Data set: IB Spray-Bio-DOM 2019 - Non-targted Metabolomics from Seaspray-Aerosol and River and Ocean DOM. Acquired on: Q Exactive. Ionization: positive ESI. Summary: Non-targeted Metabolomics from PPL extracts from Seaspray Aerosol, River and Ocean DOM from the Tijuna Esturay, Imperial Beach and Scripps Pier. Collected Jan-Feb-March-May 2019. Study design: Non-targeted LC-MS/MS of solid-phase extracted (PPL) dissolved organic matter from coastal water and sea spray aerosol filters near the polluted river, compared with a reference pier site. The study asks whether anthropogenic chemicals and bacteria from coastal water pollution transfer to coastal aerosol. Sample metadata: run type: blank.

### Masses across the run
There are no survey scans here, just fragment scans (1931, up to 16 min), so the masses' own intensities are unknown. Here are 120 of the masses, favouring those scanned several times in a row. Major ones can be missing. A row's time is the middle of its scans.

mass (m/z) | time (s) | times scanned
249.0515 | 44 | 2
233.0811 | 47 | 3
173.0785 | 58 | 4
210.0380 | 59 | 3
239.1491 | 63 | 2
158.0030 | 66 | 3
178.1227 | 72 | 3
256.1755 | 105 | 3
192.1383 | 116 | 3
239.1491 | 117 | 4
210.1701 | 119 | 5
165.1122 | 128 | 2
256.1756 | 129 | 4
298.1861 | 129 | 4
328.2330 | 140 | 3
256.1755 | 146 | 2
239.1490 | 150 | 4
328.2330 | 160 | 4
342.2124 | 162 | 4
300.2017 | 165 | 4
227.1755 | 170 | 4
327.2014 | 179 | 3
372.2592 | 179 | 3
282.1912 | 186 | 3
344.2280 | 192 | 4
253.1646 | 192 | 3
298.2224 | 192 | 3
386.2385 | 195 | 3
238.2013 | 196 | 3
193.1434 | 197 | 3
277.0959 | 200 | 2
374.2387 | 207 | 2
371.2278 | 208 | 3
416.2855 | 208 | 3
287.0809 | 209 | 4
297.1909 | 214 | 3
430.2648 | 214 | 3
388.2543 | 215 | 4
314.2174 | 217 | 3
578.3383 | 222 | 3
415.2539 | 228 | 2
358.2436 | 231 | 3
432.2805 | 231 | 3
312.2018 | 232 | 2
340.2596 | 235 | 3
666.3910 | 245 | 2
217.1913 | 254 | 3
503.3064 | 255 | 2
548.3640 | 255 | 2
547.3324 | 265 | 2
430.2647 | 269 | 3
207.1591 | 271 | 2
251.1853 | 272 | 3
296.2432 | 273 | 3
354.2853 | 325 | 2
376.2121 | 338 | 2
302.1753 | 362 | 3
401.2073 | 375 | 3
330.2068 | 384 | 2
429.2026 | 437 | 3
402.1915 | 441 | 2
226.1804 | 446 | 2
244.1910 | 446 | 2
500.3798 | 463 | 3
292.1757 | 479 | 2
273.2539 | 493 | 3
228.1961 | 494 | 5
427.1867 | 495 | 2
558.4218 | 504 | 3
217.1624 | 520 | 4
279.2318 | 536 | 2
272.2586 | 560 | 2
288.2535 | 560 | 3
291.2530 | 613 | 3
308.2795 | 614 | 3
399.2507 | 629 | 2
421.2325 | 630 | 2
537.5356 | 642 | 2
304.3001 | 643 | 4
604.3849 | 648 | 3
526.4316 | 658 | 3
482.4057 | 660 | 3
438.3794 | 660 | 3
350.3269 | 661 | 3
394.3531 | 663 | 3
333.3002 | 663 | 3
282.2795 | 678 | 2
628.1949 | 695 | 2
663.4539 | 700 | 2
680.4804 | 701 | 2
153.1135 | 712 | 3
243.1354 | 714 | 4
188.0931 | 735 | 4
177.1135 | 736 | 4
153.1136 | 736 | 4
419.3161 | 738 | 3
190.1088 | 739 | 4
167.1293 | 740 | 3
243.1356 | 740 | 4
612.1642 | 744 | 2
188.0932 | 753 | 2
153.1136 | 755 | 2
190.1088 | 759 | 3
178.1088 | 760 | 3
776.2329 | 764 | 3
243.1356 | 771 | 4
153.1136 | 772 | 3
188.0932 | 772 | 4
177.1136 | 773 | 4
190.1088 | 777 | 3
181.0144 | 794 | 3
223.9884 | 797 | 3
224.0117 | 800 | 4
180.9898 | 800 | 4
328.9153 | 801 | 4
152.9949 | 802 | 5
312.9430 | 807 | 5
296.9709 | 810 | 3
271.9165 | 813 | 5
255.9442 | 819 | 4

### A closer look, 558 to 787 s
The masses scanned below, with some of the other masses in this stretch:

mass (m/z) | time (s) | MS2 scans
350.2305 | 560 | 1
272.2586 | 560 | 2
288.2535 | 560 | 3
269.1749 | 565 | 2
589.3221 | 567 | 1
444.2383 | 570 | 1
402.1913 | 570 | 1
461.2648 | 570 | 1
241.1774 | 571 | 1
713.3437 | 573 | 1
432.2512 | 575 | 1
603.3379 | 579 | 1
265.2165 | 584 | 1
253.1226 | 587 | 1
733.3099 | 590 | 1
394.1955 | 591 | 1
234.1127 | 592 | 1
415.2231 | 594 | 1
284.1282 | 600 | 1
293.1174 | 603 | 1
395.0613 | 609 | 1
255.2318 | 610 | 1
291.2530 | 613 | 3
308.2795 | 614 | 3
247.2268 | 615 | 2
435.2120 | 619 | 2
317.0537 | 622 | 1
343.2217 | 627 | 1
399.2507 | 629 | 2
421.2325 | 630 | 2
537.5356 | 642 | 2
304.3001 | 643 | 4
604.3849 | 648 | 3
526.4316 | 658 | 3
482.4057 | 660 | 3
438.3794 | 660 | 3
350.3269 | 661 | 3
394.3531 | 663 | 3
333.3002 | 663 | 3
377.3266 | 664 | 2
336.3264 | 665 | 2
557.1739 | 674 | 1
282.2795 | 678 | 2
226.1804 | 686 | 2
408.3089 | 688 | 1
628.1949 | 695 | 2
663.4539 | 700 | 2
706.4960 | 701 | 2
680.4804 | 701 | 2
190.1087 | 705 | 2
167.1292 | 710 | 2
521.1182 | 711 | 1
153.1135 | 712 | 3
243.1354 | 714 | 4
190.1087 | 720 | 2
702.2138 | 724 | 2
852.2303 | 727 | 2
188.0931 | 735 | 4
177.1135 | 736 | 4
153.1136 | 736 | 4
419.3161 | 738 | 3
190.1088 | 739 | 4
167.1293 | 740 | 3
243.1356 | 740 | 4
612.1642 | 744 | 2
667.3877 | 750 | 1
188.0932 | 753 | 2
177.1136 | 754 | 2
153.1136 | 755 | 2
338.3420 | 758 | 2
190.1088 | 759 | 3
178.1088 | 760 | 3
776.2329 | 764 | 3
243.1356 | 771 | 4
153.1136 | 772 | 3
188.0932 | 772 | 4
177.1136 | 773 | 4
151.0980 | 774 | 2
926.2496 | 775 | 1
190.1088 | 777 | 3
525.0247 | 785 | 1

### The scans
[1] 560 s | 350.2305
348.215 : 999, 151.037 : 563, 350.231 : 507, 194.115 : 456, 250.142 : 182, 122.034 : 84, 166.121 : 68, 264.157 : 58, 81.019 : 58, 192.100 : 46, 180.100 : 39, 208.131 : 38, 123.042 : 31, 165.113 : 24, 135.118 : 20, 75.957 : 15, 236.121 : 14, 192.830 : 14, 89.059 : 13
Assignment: Best ion formula, uncertain: C18H33NNaO4+.
Peaks: 350.231 C18H33NNaO4+ precursor | 264.157 C13H23NNaO3+ (C5H10O lost) | 250.142 C12H21NNaO3+ (C6H12O lost) | 194.115 C9H17NNaO2+ (C9H16O2 lost) | 192.100 C9H15NNaO2+ (C9H18O2 lost) | 166.121 C8H17NNaO+ (C10H16O3 lost) | 151.037 C6H8NaO3+ (C12H25NO lost)

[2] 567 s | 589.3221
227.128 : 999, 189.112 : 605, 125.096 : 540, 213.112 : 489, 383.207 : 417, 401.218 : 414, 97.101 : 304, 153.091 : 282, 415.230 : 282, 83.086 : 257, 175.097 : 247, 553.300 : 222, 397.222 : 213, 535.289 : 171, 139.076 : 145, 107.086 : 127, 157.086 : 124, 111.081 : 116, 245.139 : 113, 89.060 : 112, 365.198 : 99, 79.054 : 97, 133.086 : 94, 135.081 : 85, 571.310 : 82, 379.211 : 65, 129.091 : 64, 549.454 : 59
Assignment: Composition C29H49O12+; not identified further. Likely class: Glycerolipids.
Peaks: 571.310 C29H47O11+ (H2O lost) | 553.300 C29H45O10+ (2 H2O lost) | 401.218 C20H33O8+ (C9H16O4 lost) | 397.222 C21H33O7+ (C8H16O5 lost) | 383.207 C20H31O7+ | 245.139 C12H21O5+ | 227.128 C12H19O4+ | 213.112 C11H17O4+ | 189.112 C9H17O4+ | 175.097 C8H15O4+ | 157.086 C8H13O3+ | 153.091 C9H13O2+ | 139.076 C8H11O2+ | 135.081 C9H11O+ | 133.086 C6H13O3+ | 129.091 C7H13O2+ | 125.096 C8H13O+ | 111.081 C7H11O+ | 107.086 C8H11+ | 97.101 C7H13+ | 89.060 C4H9O2+ | 83.086 C6H11+ | 79.054 C6H7+

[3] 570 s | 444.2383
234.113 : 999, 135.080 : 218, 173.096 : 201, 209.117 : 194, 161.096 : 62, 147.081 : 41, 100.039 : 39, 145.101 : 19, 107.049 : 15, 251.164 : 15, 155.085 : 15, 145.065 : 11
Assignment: Composition C25H34NO6+; not identified further. Likely class: Benzene and substituted derivatives.
Peaks: 234.113 C13H16NO3+ | 209.117 C12H17O3+ | 173.096 C12H13O+ | 161.096 C11H13O+ | 147.081 C10H11O+ | 135.080 C9H11O+

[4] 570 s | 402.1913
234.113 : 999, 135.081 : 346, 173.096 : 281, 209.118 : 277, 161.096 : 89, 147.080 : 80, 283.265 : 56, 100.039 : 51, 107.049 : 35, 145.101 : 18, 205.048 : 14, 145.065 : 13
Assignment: Composition C22H28NO6+; not identified further. Likely class: Benzene and substituted derivatives.
Peaks: 234.113 C13H16NO3+ (C9H12O3 lost) | 209.118 C12H17O3+ (C10H11NO3 lost) | 173.096 C12H13O+ | 161.096 C11H13O+ | 147.080 C10H11O+ | 135.081 C9H11O+ | 100.039 C4H6NO2+

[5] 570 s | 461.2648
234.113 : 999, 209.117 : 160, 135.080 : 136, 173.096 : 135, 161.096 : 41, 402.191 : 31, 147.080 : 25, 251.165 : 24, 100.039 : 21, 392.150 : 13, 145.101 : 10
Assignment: Ion C25H37N2O6+, likely [M+NH4]+ of C25H33NO6; structure open. Likely class: Benzene and substituted derivatives.
Peaks: 234.113 C13H16NO3+ | 209.117 C12H17O3+ | 173.096 C12H13O+ | 161.096 C11H13O+ | 135.080 C9H11O+
Ranked candidates for C25H33NO6 [M+NH4]+: 0.20 CC(C)OCC(O)COc1ccc(C(C)(C)c2ccc(OCC3CNC(=O)O3)cc2)cc1 (in silico) | 0.80 something else

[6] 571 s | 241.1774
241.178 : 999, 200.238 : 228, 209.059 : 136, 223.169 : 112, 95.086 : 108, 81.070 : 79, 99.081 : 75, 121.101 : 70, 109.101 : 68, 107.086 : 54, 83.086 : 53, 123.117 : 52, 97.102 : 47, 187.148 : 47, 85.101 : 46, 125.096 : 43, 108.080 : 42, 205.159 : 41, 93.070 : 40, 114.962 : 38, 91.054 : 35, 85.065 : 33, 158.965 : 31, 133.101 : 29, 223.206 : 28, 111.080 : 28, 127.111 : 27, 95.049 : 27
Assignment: Small ions: 85.101 C6H13+.

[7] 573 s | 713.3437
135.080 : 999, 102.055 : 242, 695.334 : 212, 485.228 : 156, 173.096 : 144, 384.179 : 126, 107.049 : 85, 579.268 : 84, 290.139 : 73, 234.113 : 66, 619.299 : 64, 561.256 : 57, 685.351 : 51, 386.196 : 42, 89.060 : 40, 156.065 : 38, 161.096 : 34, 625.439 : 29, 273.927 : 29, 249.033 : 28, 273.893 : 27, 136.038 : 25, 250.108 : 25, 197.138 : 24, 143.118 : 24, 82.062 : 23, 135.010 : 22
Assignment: Losses from the precursor: H2O to 695.334. Small ions: 135.080 C9H11O+, 107.049 C7H7O+, 102.055 C4H8NO2+.

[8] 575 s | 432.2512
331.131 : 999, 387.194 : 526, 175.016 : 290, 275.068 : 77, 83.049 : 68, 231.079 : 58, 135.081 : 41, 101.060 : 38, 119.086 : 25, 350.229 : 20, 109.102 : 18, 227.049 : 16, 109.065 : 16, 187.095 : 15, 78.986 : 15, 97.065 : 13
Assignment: Best ion formula, uncertain: C21H39NO6P+. Another ion of the same compound would help confirm this.
Peaks: 387.194 C19H32O6P+ (C2H7N lost) | 331.131 C15H24O6P+ (C6H15N lost) | 275.068 C11H16O6P+ (C10H23N lost) | 231.079 C10H16O4P+ | 175.016 C6H8O4P+ | 135.081 C9H11O+ | 83.049 C5H7O+

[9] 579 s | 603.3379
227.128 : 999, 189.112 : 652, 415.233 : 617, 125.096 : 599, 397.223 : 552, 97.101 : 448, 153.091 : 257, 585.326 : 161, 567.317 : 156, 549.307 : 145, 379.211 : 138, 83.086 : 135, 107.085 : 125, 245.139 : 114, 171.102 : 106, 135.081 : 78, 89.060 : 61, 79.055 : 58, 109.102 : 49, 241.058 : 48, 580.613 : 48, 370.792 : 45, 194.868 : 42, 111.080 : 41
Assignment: Composition C30H51O12+; not identified further.
Peaks: 585.326 C30H49O11+ (H2O lost) | 567.317 C30H47O10+ (2 H2O lost) | 549.307 C30H45O9+ (3 H2O lost) | 415.233 C21H35O8+ (C9H16O4 lost) | 397.223 C21H33O7+ | 379.211 C21H31O6+ | 245.139 C12H21O5+ | 227.128 C12H19O4+ | 189.112 C9H17O4+ | 171.102 C9H15O3+ | 153.091 C9H13O2+ | 135.081 C9H11O+ | 125.096 C8H13O+ | 111.080 C7H11O+ | 109.102 C8H13+ | 107.085 C8H11+ | 97.101 C7H13+ | 89.060 C4H9O2+ | 83.086 C6H11+ | 79.055 C6H7+

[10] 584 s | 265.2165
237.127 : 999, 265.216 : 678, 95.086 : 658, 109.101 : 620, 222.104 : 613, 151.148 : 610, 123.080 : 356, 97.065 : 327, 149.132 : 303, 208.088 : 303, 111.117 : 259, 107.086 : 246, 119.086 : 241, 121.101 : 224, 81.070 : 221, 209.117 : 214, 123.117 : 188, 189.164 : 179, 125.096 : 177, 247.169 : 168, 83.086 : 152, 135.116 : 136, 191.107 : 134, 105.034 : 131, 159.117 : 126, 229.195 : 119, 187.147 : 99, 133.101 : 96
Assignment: Composition C17H29O2+; not identified further.
Peaks: 265.216 C17H29O2+ precursor | 229.195 C17H25+ (2 H2O lost) | 189.164 C14H21+ (C3H8O2 lost) | 187.147 C14H19+ | 151.148 C11H19+ (C6H10O2 lost) | 149.132 C11H17+ (C6H12O2 lost) | 135.116 C10H15+ (C7H14O2 lost) | 133.101 C10H13+ (C7H16O2 lost) | 125.096 C8H13O+ (C9H16O lost) | 123.117 C9H15+ (C8H14O2 lost) | 123.080 C8H11O+ (C9H18O lost) | 121.101 C9H13+ (C8H16O2 lost) | 119.086 C9H11+ (C8H18O2 lost) | 111.117 C8H15+ (C9H14O2 lost) | 109.101 C8H13+ (C9H16O2 lost) | 107.086 C8H11+ (C9H18O2 lost) | 105.034 C7H5O+ | 97.065 C6H9O+ (C11H20O lost) | 95.086 C7H11+ (C10H18O2 lost) | 83.086 C6H11+ (C11H18O2 lost) | 81.070 C6H9+ (C11H20O2 lost)

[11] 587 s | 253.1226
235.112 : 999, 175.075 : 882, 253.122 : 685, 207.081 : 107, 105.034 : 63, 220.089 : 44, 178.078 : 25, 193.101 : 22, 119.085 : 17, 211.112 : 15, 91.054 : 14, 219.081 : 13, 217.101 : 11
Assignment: Ion C17H17O2+, likely [M+H]+ of C17H16O2; structure open.
Peaks: 253.122 C17H17O2+ precursor | 235.112 C17H15O+ (H2O lost) | 207.081 C15H11O+ (C2H6O lost) | 175.075 C11H11O2+ (C6H6 lost) | 105.034 C7H5O+ (C10H12O lost)

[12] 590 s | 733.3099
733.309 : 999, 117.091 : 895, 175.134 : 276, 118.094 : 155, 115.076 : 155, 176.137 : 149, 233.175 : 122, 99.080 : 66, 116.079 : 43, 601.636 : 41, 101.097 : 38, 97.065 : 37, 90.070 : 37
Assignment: Ion C41H46N2NaO9+, likely [M+Na]+ of C41H46N2O9; structure open. Likely class: Benzene and substituted derivatives. Another ion of the same compound would help confirm this.
Peaks: 733.309 C41H46N2NaO9+ precursor | 233.175 C12H25O4+ | 175.134 C9H19O3+ | 117.091 C6H13O2+ | 115.076 C6H11O2+ | 101.097 C6H13O+ | 99.080 C6H11O+ | 97.065 C6H9O+

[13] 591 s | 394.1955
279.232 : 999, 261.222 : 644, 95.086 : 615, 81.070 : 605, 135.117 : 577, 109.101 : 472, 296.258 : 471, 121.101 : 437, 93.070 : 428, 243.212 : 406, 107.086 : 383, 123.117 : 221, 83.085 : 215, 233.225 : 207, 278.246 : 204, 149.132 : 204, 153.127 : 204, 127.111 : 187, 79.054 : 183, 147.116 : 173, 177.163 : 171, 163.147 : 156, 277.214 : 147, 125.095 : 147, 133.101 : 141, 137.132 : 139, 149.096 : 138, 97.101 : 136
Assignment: Small ions: 149.096 C10H13O+, 137.132 C10H17+, 135.117 C10H15+, 123.117 C9H15+, 121.101 C9H13+, 109.101 C8H13+, 107.086 C8H11+, 97.101 C7H13+, 95.086 C7H11+, 93.070 C7H9+, 83.085 C6H11+, 81.070 C6H9+, 79.054 C6H7+.

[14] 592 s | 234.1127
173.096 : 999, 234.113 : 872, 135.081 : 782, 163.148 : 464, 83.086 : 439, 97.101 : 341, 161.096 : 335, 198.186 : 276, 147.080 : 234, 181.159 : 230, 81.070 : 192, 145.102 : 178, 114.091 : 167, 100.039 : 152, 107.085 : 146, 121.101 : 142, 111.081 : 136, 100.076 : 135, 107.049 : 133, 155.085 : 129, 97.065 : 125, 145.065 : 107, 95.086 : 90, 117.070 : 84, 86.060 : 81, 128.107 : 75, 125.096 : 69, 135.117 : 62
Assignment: Best ion formula, uncertain: C13H16NO3+.
Peaks: 234.113 C13H16NO3+ precursor | 173.096 C12H13O+ (CH3NO2 lost) | 161.096 C11H13O+ (C2H3NO2 lost) | 155.085 C12H11+ (CH5NO3 lost) | 147.080 C10H11O+ (C3H5NO2 lost) | 145.102 C11H13+ (C2H3NO3 lost) | 145.065 C10H9O+ (C3H7NO2 lost) | 135.117 C10H15+ (C3HNO3 lost) | 135.081 C9H11O+ (C4H5NO2 lost) | 125.096 C8H13O+ (C5H3NO2 lost) | 121.101 C9H13+ (C4H3NO3 lost) | 117.070 C9H9+ (C4H7NO3 lost) | 114.091 C6H12NO+ (C7H4O2 lost) | 111.081 C7H11O+ (C6H5NO2 lost) | 107.085 C8H11+ (C5H5NO3 lost) | 107.049 C7H7O+ (C6H9NO2 lost) | 100.076 C5H10NO+ (C8H6O2 lost) | 100.039 C4H6NO2+ (C9H10O lost) | 97.101 C7H13+ (C6H3NO3 lost) | 97.065 C6H9O+ (C7H7NO2 lost) | 95.086 C7H11+ (C6H5NO3 lost) | 86.060 C4H8NO+ (C9H8O2 lost) | 83.086 C6H11+ (C7H5NO3 lost) | 81.070 C6H9+ (C7H7NO3 lost)

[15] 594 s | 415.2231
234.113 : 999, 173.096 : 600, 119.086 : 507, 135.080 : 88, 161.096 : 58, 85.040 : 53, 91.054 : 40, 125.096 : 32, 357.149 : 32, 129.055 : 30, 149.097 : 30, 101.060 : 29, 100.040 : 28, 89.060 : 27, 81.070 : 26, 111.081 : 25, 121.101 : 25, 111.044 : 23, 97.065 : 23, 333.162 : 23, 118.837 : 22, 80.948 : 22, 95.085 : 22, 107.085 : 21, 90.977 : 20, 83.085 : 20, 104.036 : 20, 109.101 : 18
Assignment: Best ion formula, uncertain: C23H31N2O5+. The call may need more than this one scan.
Peaks: 234.113 C13H16NO3+ (C10H15NO2 lost) | 173.096 C12H13O+ | 161.096 C11H13O+ | 135.080 C9H11O+ | 119.086 C9H11+ | 91.054 C7H7+ | 85.040 C3H5N2O+

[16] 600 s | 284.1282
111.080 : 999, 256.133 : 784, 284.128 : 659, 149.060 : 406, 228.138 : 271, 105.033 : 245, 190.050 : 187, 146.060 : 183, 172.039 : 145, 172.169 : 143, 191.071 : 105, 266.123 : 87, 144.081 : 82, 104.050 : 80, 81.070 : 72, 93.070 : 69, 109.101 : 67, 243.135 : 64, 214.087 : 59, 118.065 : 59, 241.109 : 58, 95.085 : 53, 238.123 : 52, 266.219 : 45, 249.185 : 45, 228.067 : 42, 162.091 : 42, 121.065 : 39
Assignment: Composition C17H18NO3+; not identified further.
Peaks: 284.128 C17H18NO3+ precursor | 256.133 C16H18NO2+ (CO lost) | 238.123 C16H16NO+ (CH2O2 lost) | 228.138 C15H18NO+ (C2O2 lost) | 228.067 C13H10NO3+ (C4H8 lost) | 214.087 C13H12NO2+ (C4H6O lost) | 191.071 C11H11O3+ (C6H7N lost) | 190.050 C10H8NO3+ (C7H10 lost) | 172.039 C10H6NO2+ (C7H12O lost) | 162.091 C10H12NO+ (C7H6O2 lost) | 149.060 C9H9O2+ (C8H9NO lost) | 146.060 C9H8NO+ (C8H10O2 lost) | 144.081 C10H10N+ (C7H8O3 lost) | 118.065 C8H8N+ (C9H10O3 lost) | 111.080 C7H11O+ (C10H7NO2 lost) | 109.101 C8H13+ (C9H5NO3 lost) | 105.033 C7H5O+ (C10H13NO2 lost) | 104.050 C7H6N+ (C10H12O3 lost) | 95.085 C7H11+ (C10H7NO3 lost) | 93.070 C7H9+ (C10H9NO3 lost) | 81.070 C6H9+

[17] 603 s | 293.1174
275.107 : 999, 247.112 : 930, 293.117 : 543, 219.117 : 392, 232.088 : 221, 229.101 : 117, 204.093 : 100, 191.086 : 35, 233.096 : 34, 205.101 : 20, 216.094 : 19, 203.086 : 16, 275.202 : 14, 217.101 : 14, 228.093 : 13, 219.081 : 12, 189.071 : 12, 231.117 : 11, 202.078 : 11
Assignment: Ion C19H17O3+, likely [M+H]+ of C19H16O3; structure open.
Peaks: 293.117 C19H17O3+ precursor | 275.107 C19H15O2+ (H2O lost) | 247.112 C18H15O+ (CH2O2 lost) | 232.088 C17H12O+• | 229.101 C18H13+ (CH2O2 + H2O lost) | 219.117 C17H15+ (C2H2O3 lost) | 204.093 C16H12+•

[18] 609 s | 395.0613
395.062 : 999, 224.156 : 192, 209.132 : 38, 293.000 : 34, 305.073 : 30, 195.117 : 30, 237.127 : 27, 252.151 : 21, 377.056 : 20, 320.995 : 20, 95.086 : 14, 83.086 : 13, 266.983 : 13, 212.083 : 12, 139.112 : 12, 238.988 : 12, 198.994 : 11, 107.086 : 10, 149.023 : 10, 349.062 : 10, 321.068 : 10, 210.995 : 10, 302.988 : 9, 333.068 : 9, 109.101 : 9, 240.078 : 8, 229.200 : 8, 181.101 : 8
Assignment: Small ions: 139.112 C9H15O+, 107.086 C8H11+, 95.086 C7H11+, 83.086 C6H11+.

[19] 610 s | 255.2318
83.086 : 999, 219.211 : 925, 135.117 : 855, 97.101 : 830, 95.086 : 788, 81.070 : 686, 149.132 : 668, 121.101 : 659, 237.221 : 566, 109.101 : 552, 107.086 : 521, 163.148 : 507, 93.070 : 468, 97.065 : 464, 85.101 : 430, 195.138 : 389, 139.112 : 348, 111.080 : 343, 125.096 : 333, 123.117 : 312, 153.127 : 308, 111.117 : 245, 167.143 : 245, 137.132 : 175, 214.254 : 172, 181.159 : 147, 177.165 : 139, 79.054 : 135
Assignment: Composition C16H31O2+; not identified further. Likely class: Fatty Acyls.
Peaks: 237.221 C16H29O+ (H2O lost) | 219.211 C16H27+ (2 H2O lost) | 181.159 C12H21O+ (C4H10O lost) | 177.165 C13H21+ | 167.143 C11H19O+ (C5H12O lost) | 153.127 C10H17O+ (C6H14O lost) | 139.112 C9H15O+ (C7H16O lost) | 137.132 C10H17+ (C6H14O2 lost) | 135.117 C10H15+ | 125.096 C8H13O+ (C8H18O lost) | 123.117 C9H15+ (C7H16O2 lost) | 121.101 C9H13+ | 111.117 C8H15+ (C8H16O2 lost) | 111.080 C7H11O+ (C9H20O lost) | 109.101 C8H13+ (C8H18O2 lost) | 107.086 C8H11+ | 97.101 C7H13+ (C9H18O2 lost) | 97.065 C6H9O+ (C10H22O lost) | 95.086 C7H11+ (C9H20O2 lost) | 93.070 C7H9+ | 85.101 C6H13+ (C10H18O2 lost) | 83.086 C6H11+ (C10H20O2 lost) | 81.070 C6H9+ (C10H22O2 lost) | 79.054 C6H7+

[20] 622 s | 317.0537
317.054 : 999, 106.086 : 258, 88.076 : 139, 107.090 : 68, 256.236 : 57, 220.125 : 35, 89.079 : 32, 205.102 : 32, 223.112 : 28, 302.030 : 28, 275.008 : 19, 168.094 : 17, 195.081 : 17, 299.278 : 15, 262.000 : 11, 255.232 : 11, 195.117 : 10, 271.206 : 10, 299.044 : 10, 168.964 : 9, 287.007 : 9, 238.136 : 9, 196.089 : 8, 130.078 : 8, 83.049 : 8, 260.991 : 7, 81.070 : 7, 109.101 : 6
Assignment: Ranked ion formulas (unconfirmed): C11H14N2O7P+ 0.15; C12H14ClN2O6+ 0.09. Small ions: 106.086 C4H12NO2+, 88.076 C4H10NO+.

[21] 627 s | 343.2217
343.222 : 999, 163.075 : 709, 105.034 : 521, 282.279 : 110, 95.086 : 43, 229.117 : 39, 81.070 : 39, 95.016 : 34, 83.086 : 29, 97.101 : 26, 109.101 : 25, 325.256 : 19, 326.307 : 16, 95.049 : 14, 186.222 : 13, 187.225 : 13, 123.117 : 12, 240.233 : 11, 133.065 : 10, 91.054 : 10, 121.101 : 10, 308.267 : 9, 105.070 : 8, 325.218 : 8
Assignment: Small ions: 95.086 C7H11+, 81.070 C6H9+.

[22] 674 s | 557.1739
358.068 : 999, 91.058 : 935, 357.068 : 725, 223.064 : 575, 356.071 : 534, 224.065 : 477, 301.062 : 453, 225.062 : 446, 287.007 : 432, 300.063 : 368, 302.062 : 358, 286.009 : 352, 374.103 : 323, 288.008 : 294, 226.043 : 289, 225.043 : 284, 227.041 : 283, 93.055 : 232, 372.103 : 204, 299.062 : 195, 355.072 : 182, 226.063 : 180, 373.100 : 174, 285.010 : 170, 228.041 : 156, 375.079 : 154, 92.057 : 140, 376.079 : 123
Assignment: Small ions: 93.055 C3H9O3+.

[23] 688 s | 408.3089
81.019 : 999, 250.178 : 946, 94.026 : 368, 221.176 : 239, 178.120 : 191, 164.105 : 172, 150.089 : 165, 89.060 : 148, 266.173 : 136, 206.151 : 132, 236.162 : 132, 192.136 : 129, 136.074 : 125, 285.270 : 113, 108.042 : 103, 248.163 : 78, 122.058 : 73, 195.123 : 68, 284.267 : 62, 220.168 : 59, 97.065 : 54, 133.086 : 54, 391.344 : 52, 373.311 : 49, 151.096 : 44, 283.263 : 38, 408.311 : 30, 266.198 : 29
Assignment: Small ions: 133.086 C6H13O3+, 97.065 C6H9O+, 89.060 C4H9O2+.

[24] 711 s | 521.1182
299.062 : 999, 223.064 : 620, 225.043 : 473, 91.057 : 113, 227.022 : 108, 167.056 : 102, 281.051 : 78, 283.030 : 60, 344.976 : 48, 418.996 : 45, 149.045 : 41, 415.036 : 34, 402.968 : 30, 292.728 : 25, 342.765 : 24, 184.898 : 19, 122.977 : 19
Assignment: Reads as siloxane background ion.

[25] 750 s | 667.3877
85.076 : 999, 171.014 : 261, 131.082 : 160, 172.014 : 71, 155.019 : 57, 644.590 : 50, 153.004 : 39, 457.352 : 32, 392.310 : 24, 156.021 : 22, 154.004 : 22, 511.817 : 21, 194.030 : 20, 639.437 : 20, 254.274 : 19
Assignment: Small ions: 131.082 C5H11N2O2+, 85.076 C4H9N2+.

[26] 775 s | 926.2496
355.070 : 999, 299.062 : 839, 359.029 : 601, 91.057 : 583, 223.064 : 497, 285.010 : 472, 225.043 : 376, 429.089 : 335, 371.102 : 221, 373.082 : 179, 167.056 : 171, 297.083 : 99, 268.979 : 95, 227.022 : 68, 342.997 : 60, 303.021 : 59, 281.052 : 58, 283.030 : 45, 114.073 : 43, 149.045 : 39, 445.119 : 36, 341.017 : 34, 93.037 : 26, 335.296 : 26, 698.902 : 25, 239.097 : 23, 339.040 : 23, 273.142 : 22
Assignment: Reads as siloxane background ion.

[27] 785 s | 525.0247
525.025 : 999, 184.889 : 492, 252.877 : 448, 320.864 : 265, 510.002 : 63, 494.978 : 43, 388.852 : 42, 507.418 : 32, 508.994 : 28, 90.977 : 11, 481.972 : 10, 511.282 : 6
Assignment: Reads as inorganic or metal-containing ion.

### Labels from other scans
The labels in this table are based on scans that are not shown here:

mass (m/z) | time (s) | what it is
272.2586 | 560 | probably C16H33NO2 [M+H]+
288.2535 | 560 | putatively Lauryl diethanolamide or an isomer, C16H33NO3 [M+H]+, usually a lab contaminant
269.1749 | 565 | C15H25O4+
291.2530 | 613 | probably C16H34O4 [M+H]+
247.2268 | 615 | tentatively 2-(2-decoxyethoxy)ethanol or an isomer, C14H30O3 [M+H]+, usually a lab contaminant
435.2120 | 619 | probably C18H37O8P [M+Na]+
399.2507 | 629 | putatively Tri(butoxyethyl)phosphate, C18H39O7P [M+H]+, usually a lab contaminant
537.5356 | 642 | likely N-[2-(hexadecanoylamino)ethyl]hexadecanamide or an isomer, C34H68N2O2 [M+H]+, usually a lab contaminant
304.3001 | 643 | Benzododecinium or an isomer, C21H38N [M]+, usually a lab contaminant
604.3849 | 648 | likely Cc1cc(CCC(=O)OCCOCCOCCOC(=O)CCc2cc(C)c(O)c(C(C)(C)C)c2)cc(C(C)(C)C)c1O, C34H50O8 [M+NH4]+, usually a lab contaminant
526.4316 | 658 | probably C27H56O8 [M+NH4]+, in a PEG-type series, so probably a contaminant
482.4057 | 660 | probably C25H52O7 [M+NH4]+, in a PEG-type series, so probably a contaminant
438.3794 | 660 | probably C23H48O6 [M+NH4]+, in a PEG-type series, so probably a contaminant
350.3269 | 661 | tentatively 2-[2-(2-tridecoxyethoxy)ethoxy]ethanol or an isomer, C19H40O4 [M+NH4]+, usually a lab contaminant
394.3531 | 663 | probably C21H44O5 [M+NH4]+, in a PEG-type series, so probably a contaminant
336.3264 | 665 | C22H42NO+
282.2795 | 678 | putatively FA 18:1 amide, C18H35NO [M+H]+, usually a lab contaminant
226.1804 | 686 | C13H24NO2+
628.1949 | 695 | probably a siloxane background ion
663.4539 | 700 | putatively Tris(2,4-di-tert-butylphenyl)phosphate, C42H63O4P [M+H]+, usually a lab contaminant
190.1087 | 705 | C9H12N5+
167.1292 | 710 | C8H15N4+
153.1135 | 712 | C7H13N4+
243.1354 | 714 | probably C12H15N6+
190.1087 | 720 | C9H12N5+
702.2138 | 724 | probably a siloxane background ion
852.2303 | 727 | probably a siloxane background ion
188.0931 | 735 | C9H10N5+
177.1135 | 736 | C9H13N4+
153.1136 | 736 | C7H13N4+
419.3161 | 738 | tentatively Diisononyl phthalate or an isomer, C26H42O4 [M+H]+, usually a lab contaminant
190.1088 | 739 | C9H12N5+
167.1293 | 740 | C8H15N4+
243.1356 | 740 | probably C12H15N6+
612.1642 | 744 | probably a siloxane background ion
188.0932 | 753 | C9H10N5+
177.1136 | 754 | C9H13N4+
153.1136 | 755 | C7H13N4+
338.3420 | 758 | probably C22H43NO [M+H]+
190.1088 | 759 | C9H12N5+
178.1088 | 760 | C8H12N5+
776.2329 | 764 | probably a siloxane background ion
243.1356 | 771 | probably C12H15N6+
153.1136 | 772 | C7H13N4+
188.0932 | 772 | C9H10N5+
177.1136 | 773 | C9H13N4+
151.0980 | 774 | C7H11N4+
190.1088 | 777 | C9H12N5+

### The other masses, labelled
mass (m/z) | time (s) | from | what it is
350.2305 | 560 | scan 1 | tentatively C18H33NNaO4+
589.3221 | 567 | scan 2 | C29H49O12+
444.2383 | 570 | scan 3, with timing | probably [M+H]+ of the molecule that gives 461.2648 (C25H33NO6)
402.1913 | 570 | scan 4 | C22H28NO6+
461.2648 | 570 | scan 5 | probably C25H33NO6 [M+NH4]+
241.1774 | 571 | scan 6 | not assigned
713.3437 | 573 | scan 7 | not assigned
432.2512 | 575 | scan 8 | tentatively C21H39NO6P+
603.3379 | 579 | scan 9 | C30H51O12+
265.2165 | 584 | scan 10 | C17H29O2+
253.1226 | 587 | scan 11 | probably C17H16O2 [M+H]+
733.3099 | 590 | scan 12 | probably C41H46N2O9 [M+Na]+
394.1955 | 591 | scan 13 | not assigned
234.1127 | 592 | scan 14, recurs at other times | tentatively C13H16NO3+ (perhaps background, or a peak's tail)
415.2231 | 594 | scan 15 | tentatively C23H31N2O5+
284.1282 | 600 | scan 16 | C17H18NO3+
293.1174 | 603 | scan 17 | probably C19H16O3 [M+H]+
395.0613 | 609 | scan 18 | not assigned
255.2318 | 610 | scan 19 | C16H31O2+
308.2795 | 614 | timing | probably [M+NH4]+ of the molecule that gives 291.2530 (C16H34O4)
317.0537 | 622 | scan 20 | not assigned
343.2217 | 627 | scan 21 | not assigned
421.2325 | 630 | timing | probably [M+Na]+ of the molecule that gives 399.2507 (putatively Tri(butoxyethyl)phosphate), usually a lab contaminant
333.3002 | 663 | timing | probably [M+H]+ of the molecule that gives 350.3269 (tentatively 2-[2-(2-tridecoxyethoxy)ethoxy]ethanol or an isomer), usually a lab contaminant
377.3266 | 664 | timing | probably [M+H]+ of the molecule that gives 394.3531 (C21H44O5), in a PEG-type series, so probably a contaminant
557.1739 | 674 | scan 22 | not assigned
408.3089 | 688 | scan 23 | not assigned
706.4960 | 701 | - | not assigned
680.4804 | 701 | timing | probably [M+NH4]+ of the molecule that gives 663.4539 (putatively Tris(2,4-di-tert-butylphenyl)phosphate), usually a lab contaminant
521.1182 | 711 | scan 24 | probably a siloxane background ion
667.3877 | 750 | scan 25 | not assigned
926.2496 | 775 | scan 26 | probably a siloxane background ion
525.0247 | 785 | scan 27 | probably an inorganic or metal-containing ion

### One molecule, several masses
- At 570 s, 2 masses probably come from one molecule, C25H33NO6: 461.2648 [M+NH4]+ and 444.2383 [M+H]+.
- At 613 s, 2 masses probably come from one molecule, C16H34O4: 291.2530 [M+H]+ and 308.2795 [M+NH4]+.
- At 629 s, 2 masses probably come from one molecule, putatively Tri(butoxyethyl)phosphate (C18H39O7P), usually a lab contaminant: 399.2507 [M+H]+ and 421.2325 [M+Na]+.
- At 661 s, 2 masses probably come from one molecule, tentatively 2-[2-(2-tridecoxyethoxy)ethoxy]ethanol or an isomer (C19H40O4), usually a lab contaminant: 350.3269 [M+NH4]+ and 333.3002 [M+H]+.
- At 663 s, 2 masses probably come from one molecule, C21H44O5, in a PEG-type series, so probably a contaminant: 394.3531 [M+NH4]+ and 377.3266 [M+H]+.
- At 700 s, 2 masses probably come from one molecule, putatively Tris(2,4-di-tert-butylphenyl)phosphate (C42H63O4P), usually a lab contaminant: 663.4539 [M+H]+ and 680.4804 [M+NH4]+.